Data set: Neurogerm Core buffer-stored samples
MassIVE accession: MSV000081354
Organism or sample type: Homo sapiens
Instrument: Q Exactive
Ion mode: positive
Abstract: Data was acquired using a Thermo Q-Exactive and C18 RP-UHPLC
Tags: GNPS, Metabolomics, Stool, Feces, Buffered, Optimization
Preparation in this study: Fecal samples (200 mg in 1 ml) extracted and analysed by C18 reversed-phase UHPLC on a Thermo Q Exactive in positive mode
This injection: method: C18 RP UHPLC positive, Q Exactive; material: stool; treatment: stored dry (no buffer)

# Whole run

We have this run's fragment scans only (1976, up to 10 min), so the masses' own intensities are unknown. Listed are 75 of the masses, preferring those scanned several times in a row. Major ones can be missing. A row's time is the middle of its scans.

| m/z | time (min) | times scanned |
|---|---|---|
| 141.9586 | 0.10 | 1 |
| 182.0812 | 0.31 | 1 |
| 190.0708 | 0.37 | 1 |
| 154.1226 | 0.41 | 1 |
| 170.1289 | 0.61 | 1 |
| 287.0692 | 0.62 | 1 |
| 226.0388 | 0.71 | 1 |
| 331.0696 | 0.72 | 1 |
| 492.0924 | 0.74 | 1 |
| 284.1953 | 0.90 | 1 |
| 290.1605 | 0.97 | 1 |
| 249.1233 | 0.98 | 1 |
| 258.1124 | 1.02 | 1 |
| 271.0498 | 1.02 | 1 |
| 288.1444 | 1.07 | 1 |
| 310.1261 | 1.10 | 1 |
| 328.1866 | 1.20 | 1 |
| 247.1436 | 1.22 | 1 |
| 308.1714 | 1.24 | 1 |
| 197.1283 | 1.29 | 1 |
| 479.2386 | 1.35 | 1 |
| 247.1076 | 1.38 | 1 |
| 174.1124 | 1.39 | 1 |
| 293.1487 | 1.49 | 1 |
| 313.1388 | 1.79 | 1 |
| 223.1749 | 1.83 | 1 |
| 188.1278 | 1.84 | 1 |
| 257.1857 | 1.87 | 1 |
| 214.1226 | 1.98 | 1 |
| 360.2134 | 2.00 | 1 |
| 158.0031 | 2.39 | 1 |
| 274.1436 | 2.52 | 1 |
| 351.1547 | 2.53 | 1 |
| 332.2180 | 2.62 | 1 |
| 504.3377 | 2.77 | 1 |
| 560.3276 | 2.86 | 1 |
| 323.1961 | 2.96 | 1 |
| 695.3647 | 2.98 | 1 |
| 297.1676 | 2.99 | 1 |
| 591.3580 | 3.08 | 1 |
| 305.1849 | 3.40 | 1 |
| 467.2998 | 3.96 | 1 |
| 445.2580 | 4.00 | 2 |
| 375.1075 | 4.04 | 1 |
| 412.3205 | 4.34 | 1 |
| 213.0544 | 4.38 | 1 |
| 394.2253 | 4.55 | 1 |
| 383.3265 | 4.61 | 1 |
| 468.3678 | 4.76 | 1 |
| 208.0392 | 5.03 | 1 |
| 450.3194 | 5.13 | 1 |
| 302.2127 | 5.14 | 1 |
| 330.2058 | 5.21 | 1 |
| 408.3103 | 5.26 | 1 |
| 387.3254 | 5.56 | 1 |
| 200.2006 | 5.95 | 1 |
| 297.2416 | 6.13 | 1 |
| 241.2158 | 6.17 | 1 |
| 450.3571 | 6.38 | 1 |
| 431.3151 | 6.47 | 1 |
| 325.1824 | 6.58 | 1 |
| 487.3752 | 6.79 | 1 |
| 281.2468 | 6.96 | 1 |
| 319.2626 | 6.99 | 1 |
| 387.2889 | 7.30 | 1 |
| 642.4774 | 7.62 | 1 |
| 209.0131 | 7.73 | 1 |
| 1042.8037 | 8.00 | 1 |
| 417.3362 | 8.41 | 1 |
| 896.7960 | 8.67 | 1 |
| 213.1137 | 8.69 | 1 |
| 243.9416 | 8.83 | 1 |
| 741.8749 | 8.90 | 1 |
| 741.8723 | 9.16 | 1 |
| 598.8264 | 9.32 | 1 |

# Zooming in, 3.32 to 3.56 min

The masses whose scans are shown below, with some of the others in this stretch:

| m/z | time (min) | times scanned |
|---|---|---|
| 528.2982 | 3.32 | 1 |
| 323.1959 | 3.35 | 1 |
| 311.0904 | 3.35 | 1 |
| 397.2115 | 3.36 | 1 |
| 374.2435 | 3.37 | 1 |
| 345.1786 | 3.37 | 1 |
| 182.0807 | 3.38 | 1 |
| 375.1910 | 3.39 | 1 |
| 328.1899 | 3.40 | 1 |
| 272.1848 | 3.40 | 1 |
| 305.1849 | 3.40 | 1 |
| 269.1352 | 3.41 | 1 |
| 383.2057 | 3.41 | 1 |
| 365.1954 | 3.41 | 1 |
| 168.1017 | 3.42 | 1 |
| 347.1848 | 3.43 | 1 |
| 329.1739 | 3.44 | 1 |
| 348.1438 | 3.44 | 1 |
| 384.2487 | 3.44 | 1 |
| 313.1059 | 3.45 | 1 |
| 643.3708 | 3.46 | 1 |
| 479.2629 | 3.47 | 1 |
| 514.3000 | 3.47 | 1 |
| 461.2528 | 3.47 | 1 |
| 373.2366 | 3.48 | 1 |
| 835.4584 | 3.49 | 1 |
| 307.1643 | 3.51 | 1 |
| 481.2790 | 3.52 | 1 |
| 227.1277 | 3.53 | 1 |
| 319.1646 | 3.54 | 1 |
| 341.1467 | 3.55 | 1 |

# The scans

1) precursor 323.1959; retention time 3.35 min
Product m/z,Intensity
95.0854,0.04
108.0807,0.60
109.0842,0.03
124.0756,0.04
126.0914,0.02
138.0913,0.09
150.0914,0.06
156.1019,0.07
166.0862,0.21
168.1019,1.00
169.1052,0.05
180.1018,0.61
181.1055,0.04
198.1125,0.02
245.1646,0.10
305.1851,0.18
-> Best ion formula, uncertain: C17H27N2O4+.
Peaks:
- m/z 305.1851 C17H25N2O3+ loss of H2O
- m/z 245.1646 C15H21N2O+ loss of C2H6O3
- m/z 180.1018 C10H14NO2+ loss of C7H13NO2
- m/z 168.1019 C9H14NO2+ loss of C8H13NO2
- m/z 166.0862 C9H12NO2+ loss of C8H15NO2
- m/z 156.1019 C8H14NO2+ loss of C9H13NO2
- m/z 150.0914 C9H12NO+ loss of C8H15NO3
- m/z 138.0913 C8H12NO+ loss of C9H15NO3
- m/z 124.0756 C7H10NO+ loss of C10H17NO3
- m/z 108.0807 C7H10N+

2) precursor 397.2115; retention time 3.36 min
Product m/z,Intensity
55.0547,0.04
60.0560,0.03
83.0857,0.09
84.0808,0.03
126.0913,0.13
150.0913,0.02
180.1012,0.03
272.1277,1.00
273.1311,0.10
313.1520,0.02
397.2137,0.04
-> Best ion formula, uncertain: C23H29N2O4+.
Peaks:
- m/z 397.2137 C23H29N2O4+ (precursor)
- m/z 272.1277 C16H18NO3+ loss of C7H11NO
- m/z 126.0913 C7H12NO+
- m/z 83.0857 C6H11+
- m/z 55.0547 C4H7+

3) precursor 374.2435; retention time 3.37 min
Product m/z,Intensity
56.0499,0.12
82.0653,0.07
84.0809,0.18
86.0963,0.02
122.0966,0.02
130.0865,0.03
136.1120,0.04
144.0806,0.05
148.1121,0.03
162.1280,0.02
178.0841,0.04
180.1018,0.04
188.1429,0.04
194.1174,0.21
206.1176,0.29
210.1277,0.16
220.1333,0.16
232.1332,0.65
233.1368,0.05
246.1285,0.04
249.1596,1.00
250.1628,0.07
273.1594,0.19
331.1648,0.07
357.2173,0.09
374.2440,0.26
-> Ion C21H32N3O3+, likely [M+H]+ of C21H31N3O3; structure open.
Peaks:
- m/z 374.2440 C21H32N3O3+ (precursor)
- m/z 357.2173 C21H29N2O3+ loss of NH3
- m/z 273.1594 C16H21N2O2+ loss of C5H11NO
- m/z 249.1596 C14H21N2O2+ loss of C7H11NO
- m/z 246.1285 C18H16N+
- m/z 232.1332 C14H18NO2+ loss of C7H14N2O
- m/z 220.1333 C13H18NO2+ loss of C8H14N2O
- m/z 210.1277 C15H16N+ loss of C6H16N2O3
- m/z 206.1176 C12H16NO2+ loss of C9H16N2O
- m/z 194.1174 C11H16NO2+ loss of C10H16N2O
- m/z 188.1429 C13H18N+ loss of C8H14N2O3
- m/z 144.0806 C10H10N+
- m/z 136.1120 C9H14N+
- m/z 84.0809 C5H10N+
- m/z 82.0653 C5H8N+
- m/z 56.0499 C3H6N+

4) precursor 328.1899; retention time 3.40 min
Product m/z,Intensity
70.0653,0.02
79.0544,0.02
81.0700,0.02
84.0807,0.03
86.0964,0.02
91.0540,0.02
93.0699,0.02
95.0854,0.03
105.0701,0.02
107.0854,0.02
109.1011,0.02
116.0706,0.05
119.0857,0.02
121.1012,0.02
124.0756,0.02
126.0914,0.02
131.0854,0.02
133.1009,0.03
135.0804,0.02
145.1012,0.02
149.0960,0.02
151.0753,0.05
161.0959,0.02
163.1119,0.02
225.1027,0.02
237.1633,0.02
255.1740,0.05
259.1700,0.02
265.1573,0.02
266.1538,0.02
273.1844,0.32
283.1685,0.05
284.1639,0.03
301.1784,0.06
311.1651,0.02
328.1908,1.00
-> Best ion formula, uncertain: C20H26NO3+.
Peaks:
- m/z 328.1908 C20H26NO3+ (precursor)
- m/z 311.1651 C20H23O3+ loss of NH3
- m/z 301.1784 C19H25O3+ loss of HCN
- m/z 284.1639 C18H22NO2+ loss of C2H4O
- m/z 283.1685 C19H23O2+ loss of CH3NO
- m/z 273.1844 C18H25O2+ loss of C2HNO
- m/z 266.1538 C18H20NO+ loss of C2H6O2
- m/z 265.1573 C19H21O+ loss of CH5NO2
- m/z 259.1700 C17H23O2+ loss of C3H3NO
- m/z 255.1740 C18H23O+ loss of C2H3NO2
- m/z 237.1633 C18H21+ loss of C2H5NO3
- m/z 163.1119 C11H15O+ loss of C9H11NO2
- m/z 161.0959 C11H13O+ loss of C9H13NO2
- m/z 151.0753 C9H11O2+ loss of C11H15NO
- m/z 149.0960 C10H13O+ loss of C10H13NO2
- m/z 145.1012 C11H13+ loss of C9H13NO3
- m/z 135.0804 C9H11O+ loss of C11H15NO2
- m/z 133.1009 C10H13+ loss of C10H13NO3
- m/z 131.0854 C10H11+ loss of C10H15NO3
- m/z 126.0914 C7H12NO+
- m/z 124.0756 C7H10NO+
- m/z 121.1012 C9H13+
- m/z 119.0857 C9H11+
- m/z 116.0706 C5H10NO2+
- m/z 109.1011 C8H13+
- m/z 107.0854 C8H11+
- m/z 105.0701 C8H9+
- m/z 95.0854 C7H11+
- m/z 93.0699 C7H9+
- m/z 91.0540 C7H7+
- m/z 86.0964 C5H12N+
- m/z 84.0807 C5H10N+
- m/z 81.0700 C6H9+
- m/z 79.0544 C6H7+
- m/z 70.0653 C4H8N+

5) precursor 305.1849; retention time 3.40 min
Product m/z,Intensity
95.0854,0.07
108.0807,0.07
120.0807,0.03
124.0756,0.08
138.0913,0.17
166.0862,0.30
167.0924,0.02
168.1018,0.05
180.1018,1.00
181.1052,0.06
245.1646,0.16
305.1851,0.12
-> Composition C17H25N2O3+; not identified further.
Peaks:
- m/z 305.1851 C17H25N2O3+ (precursor)
- m/z 245.1646 C15H21N2O+ loss of C2H4O2
- m/z 180.1018 C10H14NO2+ loss of C7H11NO
- m/z 168.1018 C9H14NO2+ loss of C8H11NO
- m/z 166.0862 C9H12NO2+ loss of C8H13NO
- m/z 138.0913 C8H12NO+ loss of C9H13NO2
- m/z 124.0756 C7H10NO+ loss of C10H15NO2
- m/z 108.0807 C7H10N+ loss of C10H15NO3
- m/z 95.0854 C7H11+

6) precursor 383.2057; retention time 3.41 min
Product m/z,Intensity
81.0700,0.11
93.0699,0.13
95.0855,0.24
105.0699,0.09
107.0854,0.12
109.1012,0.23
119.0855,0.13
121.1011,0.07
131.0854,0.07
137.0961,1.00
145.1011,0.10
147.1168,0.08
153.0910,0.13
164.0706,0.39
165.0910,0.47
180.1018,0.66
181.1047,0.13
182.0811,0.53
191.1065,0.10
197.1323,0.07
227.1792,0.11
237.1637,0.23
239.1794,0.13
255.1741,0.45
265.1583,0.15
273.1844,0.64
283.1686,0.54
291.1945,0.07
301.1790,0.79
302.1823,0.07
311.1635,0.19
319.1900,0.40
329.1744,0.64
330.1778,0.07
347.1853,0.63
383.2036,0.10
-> Ion C20H31O7+, likely [M+H]+ of C20H30O7; structure open.
Peaks:
- m/z 383.2036 C20H31O7+ (precursor)
- m/z 347.1853 C20H27O5+ loss of 2 H2O
- m/z 329.1744 C20H25O4+ loss of 3 H2O
- m/z 319.1900 C19H27O4+ loss of CH2O2 + H2O
- m/z 311.1635 C20H23O3+
- m/z 301.1790 C19H25O3+
- m/z 291.1945 C18H27O3+ loss of C2H4O4
- m/z 283.1686 C19H23O2+
- m/z 273.1844 C18H25O2+ loss of C2H6O5
- m/z 265.1583 C19H21O+
- m/z 255.1741 C18H23O+
- m/z 239.1794 C18H23+
- m/z 237.1637 C18H21+
- m/z 227.1792 C17H23+ loss of C3H8O7
- m/z 197.1323 C15H17+
- m/z 191.1065 C12H15O2+ loss of C8H16O5
- m/z 165.0910 C10H13O2+
- m/z 153.0910 C9H13O2+
- m/z 147.1168 C11H15+
- m/z 145.1011 C11H13+
- m/z 137.0961 C9H13O+
- m/z 131.0854 C10H11+
- m/z 121.1011 C9H13+
- m/z 119.0855 C9H11+
- m/z 109.1012 C8H13+
- m/z 107.0854 C8H11+
- m/z 105.0699 C8H9+
- m/z 95.0855 C7H11+
- m/z 93.0699 C7H9+
- m/z 81.0700 C6H9+

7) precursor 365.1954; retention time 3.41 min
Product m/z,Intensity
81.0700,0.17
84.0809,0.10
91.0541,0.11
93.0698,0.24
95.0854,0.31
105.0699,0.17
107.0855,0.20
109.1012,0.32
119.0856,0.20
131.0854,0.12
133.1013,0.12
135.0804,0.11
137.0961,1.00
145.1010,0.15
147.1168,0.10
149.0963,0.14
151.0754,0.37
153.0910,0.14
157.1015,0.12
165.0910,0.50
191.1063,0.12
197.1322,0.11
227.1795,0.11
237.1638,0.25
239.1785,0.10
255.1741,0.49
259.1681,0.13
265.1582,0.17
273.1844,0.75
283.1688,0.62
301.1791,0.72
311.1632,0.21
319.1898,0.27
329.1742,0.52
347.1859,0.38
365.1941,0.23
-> Comes out with scan 6, and the two masses fit one molecule, C20H30O7, as [M+H]+ there and [M+H-H2O]+ here. The ion is then C20H29O6+.
Peaks:
- m/z 365.1941 C20H29O6+ (precursor)
- m/z 347.1859 C20H27O5+ loss of H2O
- m/z 329.1742 C20H25O4+ loss of 2 H2O
- m/z 319.1898 C19H27O4+ loss of CH2O2
- m/z 311.1632 C20H23O3+ loss of 3 H2O
- m/z 301.1791 C19H25O3+ loss of CH2O2 + H2O
- m/z 283.1688 C19H23O2+
- m/z 273.1844 C18H25O2+ loss of C2H4O4
- m/z 265.1582 C19H21O+
- m/z 259.1681 C17H23O2+ loss of C3H6O4
- m/z 255.1741 C18H23O+ loss of C2H6O5
- m/z 239.1785 C18H23+ loss of C2H6O6
- m/z 237.1638 C18H21+
- m/z 227.1795 C17H23+ loss of C3H6O6
- m/z 197.1322 C15H17+ loss of C5H12O6
- m/z 191.1063 C12H15O2+ loss of C8H14O4
- m/z 165.0910 C10H13O2+
- m/z 157.1015 C12H13+
- m/z 153.0910 C9H13O2+
- m/z 151.0754 C9H11O2+
- m/z 149.0963 C10H13O+
- m/z 147.1168 C11H15+
- m/z 145.1010 C11H13+
- m/z 137.0961 C9H13O+
- m/z 135.0804 C9H11O+
- m/z 133.1013 C10H13+
- m/z 131.0854 C10H11+
- m/z 119.0856 C9H11+
- m/z 109.1012 C8H13+
- m/z 107.0855 C8H11+
- m/z 105.0699 C8H9+
- m/z 95.0854 C7H11+
- m/z 93.0698 C7H9+
- m/z 91.0541 C7H7+
- m/z 81.0700 C6H9+

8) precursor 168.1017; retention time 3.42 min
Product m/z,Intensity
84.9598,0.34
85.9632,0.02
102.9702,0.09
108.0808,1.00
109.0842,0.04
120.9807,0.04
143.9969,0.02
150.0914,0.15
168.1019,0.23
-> Ion C9H14NO2+, likely [M+H]+ of C9H13NO2; structure open.
Peaks:
- m/z 168.1019 C9H14NO2+ (precursor)
- m/z 150.0914 C9H12NO+ loss of H2O
- m/z 108.0808 C7H10N+ loss of C2H4O2

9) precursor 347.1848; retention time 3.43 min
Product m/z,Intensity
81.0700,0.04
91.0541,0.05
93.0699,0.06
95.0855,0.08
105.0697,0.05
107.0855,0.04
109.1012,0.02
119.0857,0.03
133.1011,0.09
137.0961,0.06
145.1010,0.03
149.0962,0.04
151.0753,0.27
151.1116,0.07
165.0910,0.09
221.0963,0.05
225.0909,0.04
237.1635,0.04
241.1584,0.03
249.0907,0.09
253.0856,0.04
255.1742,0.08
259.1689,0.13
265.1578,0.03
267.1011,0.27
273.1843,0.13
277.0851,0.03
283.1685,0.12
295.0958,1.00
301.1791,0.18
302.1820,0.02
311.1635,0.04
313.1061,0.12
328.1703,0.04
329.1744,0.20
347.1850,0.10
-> Appears at about the same time as scan 6, and the two masses fit one molecule, C20H30O7, as [M+H]+ there and [M+H-2H2O]+ here. That would make the ion C20H27O5+.
Peaks:
- m/z 347.1850 C20H27O5+ (precursor)
- m/z 329.1744 C20H25O4+ loss of H2O
- m/z 311.1635 C20H23O3+ loss of 2 H2O
- m/z 301.1791 C19H25O3+ loss of CH2O2
- m/z 283.1685 C19H23O2+ loss of CH2O2 + H2O
- m/z 273.1843 C18H25O2+ loss of C2H2O3
- m/z 267.1011 C17H15O3+
- m/z 259.1689 C17H23O2+ loss of C3H4O3
- m/z 255.1742 C18H23O+ loss of C2H4O4
- m/z 249.0907 C17H13O2+
- m/z 165.0910 C10H13O2+ loss of C10H14O3
- m/z 151.1116 C10H15O+ loss of C10H12O4
- m/z 151.0753 C9H11O2+ loss of C11H16O3
- m/z 149.0962 C10H13O+ loss of C10H14O4
- m/z 137.0961 C9H13O+
- m/z 133.1011 C10H13+
- m/z 107.0855 C8H11+
- m/z 105.0697 C8H9+
- m/z 95.0855 C7H11+
- m/z 93.0699 C7H9+
- m/z 91.0541 C7H7+
- m/z 81.0700 C6H9+

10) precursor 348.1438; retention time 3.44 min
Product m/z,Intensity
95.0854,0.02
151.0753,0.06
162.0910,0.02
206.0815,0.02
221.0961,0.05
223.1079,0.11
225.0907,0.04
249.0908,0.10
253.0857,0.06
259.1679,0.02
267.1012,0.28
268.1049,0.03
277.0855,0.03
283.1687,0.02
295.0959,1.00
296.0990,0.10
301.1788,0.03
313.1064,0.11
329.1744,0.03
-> Ion C18H22NO6+, likely [M+NH4]+ of C18H18O6; structure open.
Peaks:
- m/z 313.1064 C18H17O5+ loss of H2O + NH3
- m/z 295.0959 C18H15O4+ loss of 2 H2O + NH3
- m/z 267.1012 C17H15O3+
- m/z 253.0857 C16H13O3+
- m/z 249.0908 C17H13O2+
- m/z 225.0907 C15H13O2+ loss of C3H9NO4
- m/z 221.0961 C16H13O+
- m/z 151.0753 C9H11O2+ loss of C9H11NO4

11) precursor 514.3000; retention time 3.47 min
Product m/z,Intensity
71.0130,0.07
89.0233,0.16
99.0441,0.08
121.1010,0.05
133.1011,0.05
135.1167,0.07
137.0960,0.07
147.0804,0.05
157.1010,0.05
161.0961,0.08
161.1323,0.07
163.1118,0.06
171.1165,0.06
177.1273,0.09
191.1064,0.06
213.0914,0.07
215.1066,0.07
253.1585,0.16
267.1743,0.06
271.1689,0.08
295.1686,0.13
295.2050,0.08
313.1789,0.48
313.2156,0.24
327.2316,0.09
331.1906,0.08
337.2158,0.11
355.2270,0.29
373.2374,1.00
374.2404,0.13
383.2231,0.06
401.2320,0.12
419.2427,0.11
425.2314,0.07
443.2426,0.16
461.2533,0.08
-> By mass alone: 171.1165 C13H15+, 163.1118 C11H15O+, 161.1323 C12H17+, 157.1010 C12H13+, 135.1167 C10H15+, 133.1011 C10H13+, 121.1010 C9H13+, 99.0441 C5H7O2+, 89.0233 C3H5O3+, 71.0130 C3H3O2+.

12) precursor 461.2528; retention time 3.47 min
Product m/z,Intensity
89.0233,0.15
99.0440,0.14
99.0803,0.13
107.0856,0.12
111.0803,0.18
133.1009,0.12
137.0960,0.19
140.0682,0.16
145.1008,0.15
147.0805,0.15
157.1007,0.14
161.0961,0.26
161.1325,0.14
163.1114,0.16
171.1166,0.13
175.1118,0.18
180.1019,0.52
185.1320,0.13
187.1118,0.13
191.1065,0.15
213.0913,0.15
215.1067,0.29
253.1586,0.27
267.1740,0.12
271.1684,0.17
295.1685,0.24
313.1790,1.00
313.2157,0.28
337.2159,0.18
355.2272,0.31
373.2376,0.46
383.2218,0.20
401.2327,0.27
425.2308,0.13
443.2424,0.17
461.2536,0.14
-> Neutral losses: H2O to 443.2424, 2 H2O to 425.2308, C2H4O2 to 401.2327. By mass alone: 171.1166 C13H15+, 161.1325 C12H17+, 157.1007 C12H13+, 145.1008 C11H13+, 133.1009 C10H13+, 107.0856 C8H11+, 99.0440 C5H7O2+, 89.0233 C3H5O3+.

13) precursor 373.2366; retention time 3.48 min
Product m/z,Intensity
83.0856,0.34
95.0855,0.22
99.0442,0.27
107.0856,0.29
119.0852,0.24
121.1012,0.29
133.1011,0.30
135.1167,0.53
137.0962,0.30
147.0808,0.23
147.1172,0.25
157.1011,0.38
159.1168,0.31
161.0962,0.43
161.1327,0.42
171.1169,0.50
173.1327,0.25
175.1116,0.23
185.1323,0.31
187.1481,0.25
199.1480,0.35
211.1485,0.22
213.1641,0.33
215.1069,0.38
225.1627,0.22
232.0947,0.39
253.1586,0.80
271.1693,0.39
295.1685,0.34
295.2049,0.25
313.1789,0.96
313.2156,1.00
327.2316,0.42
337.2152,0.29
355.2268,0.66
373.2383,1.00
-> Composition C23H33O4+; not identified further.
Peaks:
- m/z 373.2383 C23H33O4+ (precursor)
- m/z 355.2268 C23H31O3+ loss of H2O
- m/z 337.2152 C23H29O2+ loss of 2 H2O
- m/z 327.2316 C22H31O2+ loss of CH2O2
- m/z 313.2156 C21H29O2+ loss of C2H4O2
- m/z 313.1789 C20H25O3+ loss of C3H8O
- m/z 295.2049 C21H27O+ loss of C2H6O3
- m/z 295.1685 C20H23O2+
- m/z 271.1693 C18H23O2+ loss of C5H10O2
- m/z 253.1586 C18H21O+ loss of C5H12O3
- m/z 225.1627 C17H21+ loss of C6H12O4
- m/z 215.1069 C14H15O2+ loss of C9H18O2
- m/z 213.1641 C16H21+ loss of C7H12O4
- m/z 211.1485 C16H19+ loss of C7H14O4
- m/z 199.1480 C15H19+ loss of C8H14O4
- m/z 187.1481 C14H19+ loss of C9H14O4
- m/z 185.1323 C14H17+ loss of C9H16O4
- m/z 175.1116 C12H15O+ loss of C11H18O3
- m/z 173.1327 C13H17+
- m/z 171.1169 C13H15+
- m/z 161.1327 C12H17+
- m/z 161.0962 C11H13O+
- m/z 159.1168 C12H15+
- m/z 157.1011 C12H13+
- m/z 147.1172 C11H15+
- m/z 147.0808 C10H11O+
- m/z 137.0962 C9H13O+
- m/z 135.1167 C10H15+
- m/z 133.1011 C10H13+
- m/z 121.1012 C9H13+
- m/z 119.0852 C9H11+
- m/z 107.0856 C8H11+
- m/z 99.0442 C5H7O2+
- m/z 95.0855 C7H11+
- m/z 83.0856 C6H11+

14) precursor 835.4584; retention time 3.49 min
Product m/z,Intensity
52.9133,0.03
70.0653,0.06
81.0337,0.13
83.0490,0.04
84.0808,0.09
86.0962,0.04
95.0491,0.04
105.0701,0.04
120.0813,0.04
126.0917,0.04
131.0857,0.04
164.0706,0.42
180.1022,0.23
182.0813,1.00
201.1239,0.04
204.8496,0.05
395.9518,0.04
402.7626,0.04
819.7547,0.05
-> By mass alone: 84.0808 C5H10N+, 81.0337 C5H5O+, 70.0653 C4H8N+.

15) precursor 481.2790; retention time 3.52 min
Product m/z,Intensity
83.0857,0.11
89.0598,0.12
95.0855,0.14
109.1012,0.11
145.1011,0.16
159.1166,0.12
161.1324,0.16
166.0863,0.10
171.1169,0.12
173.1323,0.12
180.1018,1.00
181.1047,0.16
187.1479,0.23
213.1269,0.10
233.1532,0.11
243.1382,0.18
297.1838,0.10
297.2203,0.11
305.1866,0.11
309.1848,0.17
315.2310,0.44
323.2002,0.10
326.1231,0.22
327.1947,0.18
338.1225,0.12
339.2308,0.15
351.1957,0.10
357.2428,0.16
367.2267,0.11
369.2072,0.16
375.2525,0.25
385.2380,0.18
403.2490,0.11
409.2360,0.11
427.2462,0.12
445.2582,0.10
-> Neutral losses: 3 H2O to 427.2462. By mass alone: 173.1323 C13H17+, 171.1169 C13H15+, 161.1324 C12H17+, 159.1166 C12H15+, 145.1011 C11H13+, 109.1012 C8H13+, 95.0855 C7H11+, 89.0598 C4H9O2+, 83.0857 C6H11+.

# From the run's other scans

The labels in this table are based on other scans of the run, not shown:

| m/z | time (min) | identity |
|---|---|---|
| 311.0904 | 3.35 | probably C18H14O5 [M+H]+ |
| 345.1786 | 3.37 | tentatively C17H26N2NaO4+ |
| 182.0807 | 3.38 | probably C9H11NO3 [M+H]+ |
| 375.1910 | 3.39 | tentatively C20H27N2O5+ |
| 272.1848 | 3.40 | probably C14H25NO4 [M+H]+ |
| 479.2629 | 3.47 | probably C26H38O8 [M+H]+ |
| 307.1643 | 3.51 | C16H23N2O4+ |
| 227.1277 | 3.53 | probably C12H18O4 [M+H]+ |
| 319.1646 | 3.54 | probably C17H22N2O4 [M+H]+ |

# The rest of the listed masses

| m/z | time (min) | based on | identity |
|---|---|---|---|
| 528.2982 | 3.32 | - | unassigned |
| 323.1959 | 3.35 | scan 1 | tentatively C17H27N2O4+ |
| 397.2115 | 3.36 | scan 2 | tentatively C23H29N2O4+ |
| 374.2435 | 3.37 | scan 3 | probably C21H31N3O3 [M+H]+ |
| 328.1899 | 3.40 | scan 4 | tentatively C20H26NO3+ |
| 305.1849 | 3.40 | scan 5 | C17H25N2O3+ |
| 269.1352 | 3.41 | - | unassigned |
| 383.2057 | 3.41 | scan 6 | probably C20H30O7 [M+H]+ |
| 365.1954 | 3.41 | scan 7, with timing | probably [M+H-H2O]+ of the molecule that gives 383.2057 (C20H30O7) |
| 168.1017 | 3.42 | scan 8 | probably C9H13NO2 [M+H]+ |
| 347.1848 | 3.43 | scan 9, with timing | probably [M+H-2H2O]+ of the molecule that gives 383.2057 (C20H30O7) |
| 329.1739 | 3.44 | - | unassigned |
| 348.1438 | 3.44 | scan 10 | probably C18H18O6 [M+NH4]+ |
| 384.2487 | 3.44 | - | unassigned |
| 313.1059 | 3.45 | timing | probably [M+H-H2O]+ of the molecule that gives 348.1438 (C18H18O6) |
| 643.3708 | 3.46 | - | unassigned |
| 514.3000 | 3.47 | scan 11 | unassigned |
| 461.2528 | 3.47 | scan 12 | unassigned |
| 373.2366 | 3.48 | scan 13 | C23H33O4+ |
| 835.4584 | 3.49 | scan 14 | unassigned |
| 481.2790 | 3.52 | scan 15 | unassigned |
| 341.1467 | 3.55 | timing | probably [M+Na]+ of the molecule that gives 319.1646 (C17H22N2O4) |

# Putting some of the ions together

- At 3.41 min, 3 masses probably come from one molecule, C20H30O7: 383.2057 [M+H]+, 365.1954 [M+H-H2O]+ and 347.1848 [M+H-2H2O]+.
- At 3.44 min, 2 masses probably come from one molecule, C18H18O6: 348.1438 [M+NH4]+ and 313.1059 [M+H-H2O]+.
- At 3.54 min, 2 masses probably come from one molecule, C17H22N2O4: 319.1646 [M+H]+ and 341.1467 [M+Na]+.